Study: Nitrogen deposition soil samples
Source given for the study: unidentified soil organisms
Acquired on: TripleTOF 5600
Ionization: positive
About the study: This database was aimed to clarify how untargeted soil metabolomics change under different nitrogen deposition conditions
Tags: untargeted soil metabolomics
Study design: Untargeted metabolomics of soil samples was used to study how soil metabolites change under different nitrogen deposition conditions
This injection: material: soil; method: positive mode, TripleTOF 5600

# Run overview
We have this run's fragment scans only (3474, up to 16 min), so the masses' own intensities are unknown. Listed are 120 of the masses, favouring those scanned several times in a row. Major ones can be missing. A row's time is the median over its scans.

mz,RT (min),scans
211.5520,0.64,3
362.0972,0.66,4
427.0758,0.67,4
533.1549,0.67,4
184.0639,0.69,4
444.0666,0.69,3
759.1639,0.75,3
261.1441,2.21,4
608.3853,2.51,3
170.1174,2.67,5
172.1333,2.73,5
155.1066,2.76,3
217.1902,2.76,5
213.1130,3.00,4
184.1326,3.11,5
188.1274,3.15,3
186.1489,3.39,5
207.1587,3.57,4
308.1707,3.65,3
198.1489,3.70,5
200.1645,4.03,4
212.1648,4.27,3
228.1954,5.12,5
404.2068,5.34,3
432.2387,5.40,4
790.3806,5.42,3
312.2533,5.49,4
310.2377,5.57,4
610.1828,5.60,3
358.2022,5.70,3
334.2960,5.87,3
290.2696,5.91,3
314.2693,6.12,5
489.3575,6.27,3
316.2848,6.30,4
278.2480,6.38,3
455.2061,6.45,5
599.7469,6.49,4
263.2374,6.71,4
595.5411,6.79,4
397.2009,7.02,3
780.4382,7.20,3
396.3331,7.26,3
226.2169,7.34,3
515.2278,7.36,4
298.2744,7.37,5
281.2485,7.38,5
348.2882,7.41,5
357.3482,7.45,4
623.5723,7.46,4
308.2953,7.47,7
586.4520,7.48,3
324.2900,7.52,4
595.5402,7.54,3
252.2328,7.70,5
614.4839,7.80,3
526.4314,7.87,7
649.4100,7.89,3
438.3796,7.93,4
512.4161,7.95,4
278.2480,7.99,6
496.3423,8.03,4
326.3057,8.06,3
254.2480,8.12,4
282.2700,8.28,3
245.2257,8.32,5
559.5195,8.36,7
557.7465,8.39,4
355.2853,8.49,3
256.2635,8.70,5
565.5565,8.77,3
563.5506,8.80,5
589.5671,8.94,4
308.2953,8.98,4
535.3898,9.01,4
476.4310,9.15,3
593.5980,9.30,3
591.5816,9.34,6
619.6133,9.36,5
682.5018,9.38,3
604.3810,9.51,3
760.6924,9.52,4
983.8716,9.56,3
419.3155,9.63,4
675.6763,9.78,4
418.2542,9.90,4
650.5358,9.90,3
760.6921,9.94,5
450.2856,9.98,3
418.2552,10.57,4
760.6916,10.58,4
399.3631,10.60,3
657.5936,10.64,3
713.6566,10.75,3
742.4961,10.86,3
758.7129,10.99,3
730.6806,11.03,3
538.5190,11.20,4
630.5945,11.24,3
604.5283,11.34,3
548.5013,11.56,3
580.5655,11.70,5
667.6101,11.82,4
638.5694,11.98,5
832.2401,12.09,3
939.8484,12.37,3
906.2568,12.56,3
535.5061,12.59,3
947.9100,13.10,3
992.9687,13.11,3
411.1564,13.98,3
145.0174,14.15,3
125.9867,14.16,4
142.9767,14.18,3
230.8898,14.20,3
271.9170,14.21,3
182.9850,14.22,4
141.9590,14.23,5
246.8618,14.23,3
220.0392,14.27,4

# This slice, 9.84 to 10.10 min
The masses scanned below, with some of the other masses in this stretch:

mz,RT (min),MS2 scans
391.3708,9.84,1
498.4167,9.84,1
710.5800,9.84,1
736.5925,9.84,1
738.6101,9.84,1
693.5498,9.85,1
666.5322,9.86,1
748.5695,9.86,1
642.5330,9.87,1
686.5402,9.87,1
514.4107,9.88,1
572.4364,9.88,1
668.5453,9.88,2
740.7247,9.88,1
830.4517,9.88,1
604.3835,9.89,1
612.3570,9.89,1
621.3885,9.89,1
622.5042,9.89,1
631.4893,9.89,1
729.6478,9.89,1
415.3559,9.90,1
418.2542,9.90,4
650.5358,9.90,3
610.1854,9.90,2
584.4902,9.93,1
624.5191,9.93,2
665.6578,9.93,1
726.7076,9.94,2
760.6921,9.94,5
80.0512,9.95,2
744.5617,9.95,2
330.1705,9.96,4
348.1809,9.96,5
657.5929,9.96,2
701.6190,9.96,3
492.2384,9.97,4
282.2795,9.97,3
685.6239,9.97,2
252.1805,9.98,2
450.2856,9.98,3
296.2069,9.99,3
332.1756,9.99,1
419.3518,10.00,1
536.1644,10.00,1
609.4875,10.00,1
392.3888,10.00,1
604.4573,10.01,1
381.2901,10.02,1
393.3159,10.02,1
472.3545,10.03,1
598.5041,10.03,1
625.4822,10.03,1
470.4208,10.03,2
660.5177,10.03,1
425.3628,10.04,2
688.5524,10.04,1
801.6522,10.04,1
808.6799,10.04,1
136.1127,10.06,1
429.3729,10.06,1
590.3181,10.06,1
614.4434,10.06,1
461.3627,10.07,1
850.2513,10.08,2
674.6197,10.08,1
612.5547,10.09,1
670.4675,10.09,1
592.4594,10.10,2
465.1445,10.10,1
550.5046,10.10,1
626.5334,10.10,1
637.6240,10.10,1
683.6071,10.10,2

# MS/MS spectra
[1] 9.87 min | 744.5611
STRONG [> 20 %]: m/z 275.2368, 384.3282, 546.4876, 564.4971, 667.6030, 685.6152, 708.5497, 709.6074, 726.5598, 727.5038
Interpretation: Losses from the precursor: C6H12O6 to 564.4971. Fragment formulas: 564.4971 C35H66NO4+, 546.4876 C35H64NO3+. Probably HexCer 35:2;O4, C41H77NO10, as [M+H]+.

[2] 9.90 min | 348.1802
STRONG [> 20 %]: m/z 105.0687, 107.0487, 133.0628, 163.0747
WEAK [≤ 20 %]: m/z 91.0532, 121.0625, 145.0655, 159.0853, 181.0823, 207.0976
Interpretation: Peaks explained: 107.0487 C7H7O+, 105.0687 C8H9+. C19H26NO5+; most likely C19H22O5 as [M+NH4]+. No structure assigned.
Chance of each structure for C19H22O5 [M+NH4]+:
OCC(O)COc1ccc(Cc2ccc(OCC3CO3)cc2)cc1: 0.18
OCC(O)COc1ccccc1Cc1ccccc1OCC1CO1: 0.06
OCC(O)COc1ccccc1Cc1ccc(OCC2CO2)cc1: 0.05
other: 0.71

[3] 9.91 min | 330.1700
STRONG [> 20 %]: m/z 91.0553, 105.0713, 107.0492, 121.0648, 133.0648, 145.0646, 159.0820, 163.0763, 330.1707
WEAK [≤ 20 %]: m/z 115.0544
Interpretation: Assigned ions: 133.0648 C9H9O+, 107.0492 C7H7O+. Tentatively c1cc(OCC2CO2)ccc1Cc1ccc(OCC2CO2)cc1 or a related isomer (C19H20O4, [M+NH4]+).
Chance of each structure for C19H20O4 [M+NH4]+:
c1cc(OCC2CO2)ccc1Cc1ccc(OCC2CO2)cc1: 0.30
c1ccc(OCC2CO2)c(Cc2ccccc2OCC2CO2)c1: 0.12
c1ccc(OCC2CO2)c(Cc2ccc(OCC3CO3)cc2)c1: 0.07
other: 0.51

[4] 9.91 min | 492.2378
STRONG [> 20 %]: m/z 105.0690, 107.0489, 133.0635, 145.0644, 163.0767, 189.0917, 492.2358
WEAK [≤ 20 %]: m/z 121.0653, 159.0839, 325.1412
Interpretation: Fragments: 189.0917 C12H13O2+, 145.0644 C10H9O+, 133.0635 C9H9O+, 121.0653 C8H9O+, 107.0489 C7H7O+, 105.0690 C8H9+. Composition C29H34NO6+; not identified further.

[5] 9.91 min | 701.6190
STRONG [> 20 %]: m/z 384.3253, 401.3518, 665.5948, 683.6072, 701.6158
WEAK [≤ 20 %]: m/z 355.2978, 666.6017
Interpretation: Losses from the precursor: H2O to 683.6072, 2 H2O to 665.5948. Fragments: 683.6072 C44H79N2O3+, 665.5948 C44H77N2O2+, 401.3518 C26H45N2O+, 384.3253 C26H42NO+. Tentatively CCCCCCC(O)CCCCCCCCCCC(=O)NCc1cccc(CNC(=O)CCCCCCCCCCC(O)CCCCCC)c1 or a related isomer (C44H80N2O4, [M+H]+). Likely class: Fatty Acyls.

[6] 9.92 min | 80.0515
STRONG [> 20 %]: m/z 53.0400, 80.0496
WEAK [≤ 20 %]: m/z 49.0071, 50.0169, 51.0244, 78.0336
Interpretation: Losses from the precursor: HCN to 53.0400. Composition C5H6N+; not identified further.

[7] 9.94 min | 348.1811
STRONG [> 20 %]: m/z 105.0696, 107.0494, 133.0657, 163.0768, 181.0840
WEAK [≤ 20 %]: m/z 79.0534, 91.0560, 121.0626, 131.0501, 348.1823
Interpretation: Peaks explained: 133.0657 C9H9O+, 131.0501 C9H7O+, 107.0494 C7H7O+, 105.0696 C8H9+. C19H26NO5+; most likely C19H22O5 as [M+NH4]+. No structure assigned.
Chance of each structure for C19H22O5 [M+NH4]+:
OCC(O)COc1ccc(Cc2ccc(OCC3CO3)cc2)cc1: 0.18
OCC(O)COc1ccccc1Cc1ccccc1OCC1CO1: 0.06
OCC(O)COc1ccccc1Cc1ccc(OCC2CO2)cc1: 0.05
other: 0.71

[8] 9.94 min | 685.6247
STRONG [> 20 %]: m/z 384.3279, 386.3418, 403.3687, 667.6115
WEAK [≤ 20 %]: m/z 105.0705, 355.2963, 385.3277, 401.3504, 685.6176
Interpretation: Losses from the precursor: H2O to 667.6115. Fragment formulas: 667.6115 C44H79N2O2+, 403.3687 C26H47N2O+, 386.3418 C26H44NO+, 384.3279 C26H42NO+. C44H81N2O3+; most likely C44H80N2O3 as [M+H]+. No structure assigned.
Chance of each structure for C44H80N2O3 [M+H]+:
CCCCCCCCCCCCCCCCCC(=O)NCc1cccc(CNC(=O)CCCCCCCCCCC(O)CCCCCC)c1: 0.16
CCCCCCCCCCCCCCCCCC(=O)NCc1cccc(CNC(=O)CCCCCCCCCCCCCCCCCO)c1 (in silico): 0.03
other: 0.81

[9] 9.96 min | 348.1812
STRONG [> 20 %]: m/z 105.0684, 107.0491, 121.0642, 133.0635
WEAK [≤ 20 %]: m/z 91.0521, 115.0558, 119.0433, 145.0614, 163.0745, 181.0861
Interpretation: Best ion formula, uncertain: C19H26NO5+. Another ion of the same compound would help confirm this.

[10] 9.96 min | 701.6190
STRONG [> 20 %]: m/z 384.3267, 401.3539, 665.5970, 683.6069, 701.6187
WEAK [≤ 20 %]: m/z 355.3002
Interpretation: Losses from the precursor: H2O to 683.6069, 2 H2O to 665.5970. Fragment formulas: 683.6069 C44H79N2O3+, 665.5970 C44H77N2O2+, 401.3539 C26H45N2O+, 384.3267 C26H42NO+. Tentatively CCCCCCC(O)CCCCCCCCCCC(=O)NCc1cccc(CNC(=O)CCCCCCCCCCC(O)CCCCCC)c1 or a related isomer (C44H80N2O4, [M+H]+). Likely class: Fatty Acyls.

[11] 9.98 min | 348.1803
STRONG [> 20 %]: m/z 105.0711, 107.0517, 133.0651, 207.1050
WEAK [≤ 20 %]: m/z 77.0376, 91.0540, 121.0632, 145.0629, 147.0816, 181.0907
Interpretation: Best ion formula, uncertain: C19H26NO5+. Another ion of the same compound would help confirm this.

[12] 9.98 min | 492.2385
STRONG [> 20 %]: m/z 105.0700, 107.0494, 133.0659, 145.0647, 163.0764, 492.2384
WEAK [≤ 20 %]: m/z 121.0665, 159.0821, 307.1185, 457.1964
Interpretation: Assigned product ions: 163.0764 C10H11O2+, 133.0659 C9H9O+, 107.0494 C7H7O+, 105.0700 C8H9+. C29H34NO6+; most likely C29H30O6 as [M+NH4]+. No structure assigned.
Chance of each structure for C29H30O6 [M+NH4]+:
c1ccc(OCC2CO2)c(Cc2cccc(Cc3ccccc3OCC3CO3)c2OCC2CO2)c1: 0.09
CC(c1ccc(OCC2CO2)cc1)(c1ccc(OCC2CO2)cc1)c1ccc(OCC2CO2)cc1: 0.06
c1cc(OCC2CO2)ccc1Cc1ccc(Cc2ccc(OCC3CO3)cc2)c(OCC2CO2)c1: 0.04
other: 0.81

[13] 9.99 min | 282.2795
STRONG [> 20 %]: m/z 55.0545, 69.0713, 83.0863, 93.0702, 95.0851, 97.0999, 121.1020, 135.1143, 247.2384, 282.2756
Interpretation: Low-mass fragments fit 95.0851 C7H11+, 83.0863 C6H11+, 55.0545 C4H7+. No formula scored well. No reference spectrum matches.

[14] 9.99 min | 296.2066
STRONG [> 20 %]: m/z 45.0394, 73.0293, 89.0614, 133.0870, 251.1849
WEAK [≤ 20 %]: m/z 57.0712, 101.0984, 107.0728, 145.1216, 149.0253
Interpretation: Losses from the precursor: CH3NO to 251.1849. Low-mass fragments fit 73.0293 C3H5O2+. No formula scored well. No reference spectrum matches.

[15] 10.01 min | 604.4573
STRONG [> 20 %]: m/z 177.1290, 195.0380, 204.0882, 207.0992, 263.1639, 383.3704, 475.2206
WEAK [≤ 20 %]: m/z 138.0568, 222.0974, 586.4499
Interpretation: No formula scored well. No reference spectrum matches.

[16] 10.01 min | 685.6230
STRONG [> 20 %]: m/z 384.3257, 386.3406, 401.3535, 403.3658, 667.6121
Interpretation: Losses from the precursor: H2O to 667.6121. Fragment formulas: 667.6121 C44H79N2O2+, 403.3658 C26H47N2O+, 386.3406 C26H44NO+, 384.3257 C26H42NO+. C44H81N2O3+; most likely C44H80N2O3 as [M+H]+. No structure assigned. Likely class: Fatty Acyls.
Chance of each structure for C44H80N2O3 [M+H]+:
CCCCCCCCCCCCCCCCCC(=O)NCc1cccc(CNC(=O)CCCCCCCCCCC(O)CCCCCC)c1: 0.16
CCCCCCCCCCCCCCCCCC(=O)NCc1cccc(CNC(=O)CCCCCCCCCCCCCCCCCO)c1 (in silico): 0.03
other: 0.81

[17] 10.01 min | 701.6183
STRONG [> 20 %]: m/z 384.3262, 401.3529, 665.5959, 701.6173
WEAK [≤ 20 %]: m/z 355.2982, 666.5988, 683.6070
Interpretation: Losses from the precursor: H2O to 683.6070, 2 H2O to 665.5959. Peaks explained: 683.6070 C44H79N2O3+, 665.5959 C44H77N2O2+, 401.3529 C26H45N2O+, 384.3262 C26H42NO+. Tentatively CCCCCCC(O)CCCCCCCCCCC(=O)NCc1cccc(CNC(=O)CCCCCCCCCCC(O)CCCCCC)c1 or a related isomer (C44H80N2O4, [M+H]+). Likely class: Fatty Acyls.

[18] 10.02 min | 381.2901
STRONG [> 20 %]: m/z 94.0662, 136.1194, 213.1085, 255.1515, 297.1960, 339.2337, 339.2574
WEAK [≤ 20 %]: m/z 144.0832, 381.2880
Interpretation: Composition C25H37N2O+; not identified further. This scan alone may not settle the call.

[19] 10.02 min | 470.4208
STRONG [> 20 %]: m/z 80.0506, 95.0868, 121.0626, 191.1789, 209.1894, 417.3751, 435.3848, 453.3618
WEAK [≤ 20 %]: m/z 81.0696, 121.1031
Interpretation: Composition C28H56NO4+; not identified further. Likely class: Fatty Acyls.

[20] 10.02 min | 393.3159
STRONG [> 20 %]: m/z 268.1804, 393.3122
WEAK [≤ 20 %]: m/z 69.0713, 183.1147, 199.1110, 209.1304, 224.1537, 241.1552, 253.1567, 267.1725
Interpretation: Peaks explained: 267.1725 C19H23O+, 253.1567 C18H21O+, 199.1110 C14H15O+. [M+H]+ of C28H40O; best candidate, uncertain: Ergosta-4,6,8(14),22-tetraen-3-one, CC(C)C(C)C=CC(C)C1CCC2=C3C=CC4=CC(=O)CCC4(C)C3CCC21C.
Chance of each structure for C28H40O [M+H]+:
Ergosta-4,6,8(14),22-tetraen-3-one, CC(C)C(C)C=CC(C)C1CCC2=C3C=CC4=CC(=O)CCC4(C)C3CCC21C: 0.65
other: 0.35

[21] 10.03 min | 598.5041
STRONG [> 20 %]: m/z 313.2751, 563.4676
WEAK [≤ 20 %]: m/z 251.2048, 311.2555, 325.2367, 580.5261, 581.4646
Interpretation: Losses from the precursor: H2O + NH3 to 563.4676. Best ion formula, uncertain: C35H68NO6+.

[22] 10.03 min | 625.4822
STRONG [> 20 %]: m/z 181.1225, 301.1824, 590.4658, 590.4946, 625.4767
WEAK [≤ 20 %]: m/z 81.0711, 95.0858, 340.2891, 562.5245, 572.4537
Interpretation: Low-mass fragments fit 95.0858 C7H11+, 81.0711 C6H9+. No formula scored well. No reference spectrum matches.

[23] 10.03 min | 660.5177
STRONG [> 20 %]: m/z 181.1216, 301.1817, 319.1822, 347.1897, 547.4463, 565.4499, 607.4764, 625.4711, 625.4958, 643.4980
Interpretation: Best ion formula, uncertain: C40H70NO6+. This scan alone may not settle the call.

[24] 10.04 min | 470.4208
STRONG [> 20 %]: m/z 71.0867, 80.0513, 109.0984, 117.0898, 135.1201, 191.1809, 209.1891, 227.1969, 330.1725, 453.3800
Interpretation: Peaks explained: 209.1891 C14H25O+, 191.1809 C14H23+, 117.0898 C6H13O2+, 71.0867 C5H11+. Best ion formula, uncertain: C28H56NO4+.

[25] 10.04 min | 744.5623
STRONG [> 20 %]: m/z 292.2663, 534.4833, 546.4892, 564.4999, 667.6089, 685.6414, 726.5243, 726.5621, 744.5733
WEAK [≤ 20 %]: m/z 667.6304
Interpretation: Losses from the precursor: C6H12O6 to 564.4999. Fragment formulas: 564.4999 C35H66NO4+, 546.4892 C35H64NO3+. C41H78NO10+; most likely C41H77NO10 as [M+H]+. No structure assigned.

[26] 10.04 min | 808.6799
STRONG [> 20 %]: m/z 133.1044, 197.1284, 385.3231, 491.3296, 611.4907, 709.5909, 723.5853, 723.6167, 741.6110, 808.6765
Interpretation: No formula scored well. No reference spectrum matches.

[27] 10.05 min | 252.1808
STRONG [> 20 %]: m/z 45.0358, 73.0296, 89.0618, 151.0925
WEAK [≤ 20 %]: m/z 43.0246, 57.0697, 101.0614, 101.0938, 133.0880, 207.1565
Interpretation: Composition C11H26NO5+; not identified further. Another ion of the same compound would help confirm this. Much of the strong signal is not assigned to this ion.

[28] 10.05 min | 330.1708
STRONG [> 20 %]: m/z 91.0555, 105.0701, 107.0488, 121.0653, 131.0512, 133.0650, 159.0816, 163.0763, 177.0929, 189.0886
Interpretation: Peaks explained: 163.0763 C10H11O2+, 133.0650 C9H9O+, 107.0488 C7H7O+, 105.0701 C8H9+. Tentatively c1cc(OCC2CO2)ccc1Cc1ccc(OCC2CO2)cc1 or a related isomer (C19H20O4, [M+NH4]+).
Chance of each structure for C19H20O4 [M+NH4]+:
c1cc(OCC2CO2)ccc1Cc1ccc(OCC2CO2)cc1: 0.30
c1ccc(OCC2CO2)c(Cc2ccccc2OCC2CO2)c1: 0.12
c1ccc(OCC2CO2)c(Cc2ccc(OCC3CO3)cc2)c1: 0.07
other: 0.51

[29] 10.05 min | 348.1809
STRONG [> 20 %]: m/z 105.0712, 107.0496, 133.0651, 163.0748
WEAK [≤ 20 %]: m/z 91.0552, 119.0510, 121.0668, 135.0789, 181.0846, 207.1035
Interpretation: Peaks explained: 181.0846 C10H13O3+, 163.0748 C10H11O2+, 133.0651 C9H9O+, 107.0496 C7H7O+, 91.0552 C7H7+. C19H26NO5+; most likely C19H22O5 as [M+NH4]+. No structure assigned.
Chance of each structure for C19H22O5 [M+NH4]+:
OCC(O)COc1ccc(Cc2ccc(OCC3CO3)cc2)cc1: 0.18
OCC(O)COc1ccccc1Cc1ccccc1OCC1CO1: 0.06
OCC(O)COc1ccccc1Cc1ccc(OCC2CO2)cc1: 0.05
other: 0.71

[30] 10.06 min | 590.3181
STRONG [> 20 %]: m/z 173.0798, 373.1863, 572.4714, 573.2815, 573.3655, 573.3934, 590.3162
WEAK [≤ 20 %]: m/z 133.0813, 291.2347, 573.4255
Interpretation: Composition C28H48NO12+; not identified further. This scan alone may not settle the call.

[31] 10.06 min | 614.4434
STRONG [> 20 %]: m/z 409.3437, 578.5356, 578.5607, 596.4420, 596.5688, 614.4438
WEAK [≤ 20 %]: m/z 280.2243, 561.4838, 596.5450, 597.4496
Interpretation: Composition C32H65NNaO6S+; not identified further. Another ion of the same compound would help confirm this.

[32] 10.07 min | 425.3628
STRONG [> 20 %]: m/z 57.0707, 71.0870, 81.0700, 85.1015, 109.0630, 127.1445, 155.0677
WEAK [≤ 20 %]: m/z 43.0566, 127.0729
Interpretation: Composition C26H49O4+; not identified further. This scan alone may not settle the call.

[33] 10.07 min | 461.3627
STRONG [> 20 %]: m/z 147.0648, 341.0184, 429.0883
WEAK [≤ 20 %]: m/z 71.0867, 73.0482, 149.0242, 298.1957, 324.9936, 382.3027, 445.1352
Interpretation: Reads as siloxane background ion.

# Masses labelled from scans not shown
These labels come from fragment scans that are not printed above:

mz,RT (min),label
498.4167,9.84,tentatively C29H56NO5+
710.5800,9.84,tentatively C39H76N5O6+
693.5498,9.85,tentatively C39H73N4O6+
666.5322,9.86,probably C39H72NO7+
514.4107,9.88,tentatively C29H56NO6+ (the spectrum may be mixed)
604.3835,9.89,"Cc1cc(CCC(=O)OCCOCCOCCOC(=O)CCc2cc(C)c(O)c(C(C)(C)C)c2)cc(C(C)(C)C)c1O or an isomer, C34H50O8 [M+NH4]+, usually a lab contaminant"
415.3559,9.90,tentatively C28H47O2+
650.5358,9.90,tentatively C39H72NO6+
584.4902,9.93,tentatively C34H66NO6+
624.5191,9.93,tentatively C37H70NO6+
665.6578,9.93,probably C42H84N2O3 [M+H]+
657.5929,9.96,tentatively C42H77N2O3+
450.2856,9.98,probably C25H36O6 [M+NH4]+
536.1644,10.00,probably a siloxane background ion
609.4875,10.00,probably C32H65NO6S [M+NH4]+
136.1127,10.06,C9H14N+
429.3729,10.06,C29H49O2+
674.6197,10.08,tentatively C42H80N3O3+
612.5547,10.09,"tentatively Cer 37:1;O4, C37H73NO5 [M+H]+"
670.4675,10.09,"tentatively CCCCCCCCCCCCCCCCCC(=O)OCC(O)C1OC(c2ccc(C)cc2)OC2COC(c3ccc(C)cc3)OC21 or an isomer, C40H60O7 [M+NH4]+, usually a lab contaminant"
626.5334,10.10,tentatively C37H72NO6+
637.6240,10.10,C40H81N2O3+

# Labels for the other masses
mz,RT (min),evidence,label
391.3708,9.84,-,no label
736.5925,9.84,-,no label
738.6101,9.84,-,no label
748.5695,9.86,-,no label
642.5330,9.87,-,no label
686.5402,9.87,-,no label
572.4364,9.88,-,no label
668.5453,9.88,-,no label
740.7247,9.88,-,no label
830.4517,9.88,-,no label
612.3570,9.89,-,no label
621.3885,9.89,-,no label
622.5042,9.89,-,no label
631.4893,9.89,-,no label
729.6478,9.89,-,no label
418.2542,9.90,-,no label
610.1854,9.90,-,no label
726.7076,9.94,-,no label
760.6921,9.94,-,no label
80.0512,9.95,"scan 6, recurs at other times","probably C5H6N+ (perhaps background, or a peak's tail)"
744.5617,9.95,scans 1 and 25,"likely HexCer 35:2;O4, C41H77NO10 [M+H]+"
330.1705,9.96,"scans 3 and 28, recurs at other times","tentatively c1cc(OCC2CO2)ccc1Cc1ccc(OCC2CO2)cc1 or an isomer, C19H20O4 [M+NH4]+, usually a lab contaminant (perhaps background, or a peak's tail)"
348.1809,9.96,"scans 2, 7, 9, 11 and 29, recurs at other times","probably C19H22O5 [M+NH4]+ (perhaps background, or a peak's tail)"
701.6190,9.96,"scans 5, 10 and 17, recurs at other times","tentatively CCCCCCC(O)CCCCCCCCCCC(=O)NCc1cccc(CNC(=O)CCCCCCCCCCC(O)CCCCCC)c1 or an isomer, C44H80N2O4 [M+H]+, usually a lab contaminant (perhaps background, or a peak's tail)"
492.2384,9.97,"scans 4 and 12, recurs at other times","probably C29H30O6 [M+NH4]+ (perhaps background, or a peak's tail)"
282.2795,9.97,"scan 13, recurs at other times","no label (perhaps background, or a peak's tail)"
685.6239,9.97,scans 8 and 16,probably C44H80N2O3 [M+H]+
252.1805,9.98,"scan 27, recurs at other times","probably C11H26NO5+ (the spectrum may be mixed) (perhaps background, or a peak's tail)"
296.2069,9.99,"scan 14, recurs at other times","no label (perhaps background, or a peak's tail)"
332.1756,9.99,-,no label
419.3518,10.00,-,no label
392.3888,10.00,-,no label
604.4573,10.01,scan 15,no label
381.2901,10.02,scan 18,probably C25H37N2O+
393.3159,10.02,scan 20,"tentatively Ergosta-4,6,8(14),22-tetraen-3-one, C28H40O [M+H]+"
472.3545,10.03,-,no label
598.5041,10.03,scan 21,tentatively C35H68NO6+
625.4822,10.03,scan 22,no label
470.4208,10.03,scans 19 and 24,C28H56NO4+
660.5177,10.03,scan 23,tentatively C40H70NO6+
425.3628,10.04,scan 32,probably C26H49O4+
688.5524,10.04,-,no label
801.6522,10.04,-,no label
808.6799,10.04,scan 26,no label
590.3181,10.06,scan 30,probably C28H48NO12+
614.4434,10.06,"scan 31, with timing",probably [M+Na]+ of the molecule that gives 609.4875 (C32H65NO6S)
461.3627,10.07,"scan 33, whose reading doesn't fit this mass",no label
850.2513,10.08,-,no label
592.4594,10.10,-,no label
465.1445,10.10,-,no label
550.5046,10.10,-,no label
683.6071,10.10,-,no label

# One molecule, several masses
- At 10.00 min, 2 masses probably come from one molecule, C32H65NO6S: 609.4875 [M+NH4]+ and 614.4434 [M+Na]+.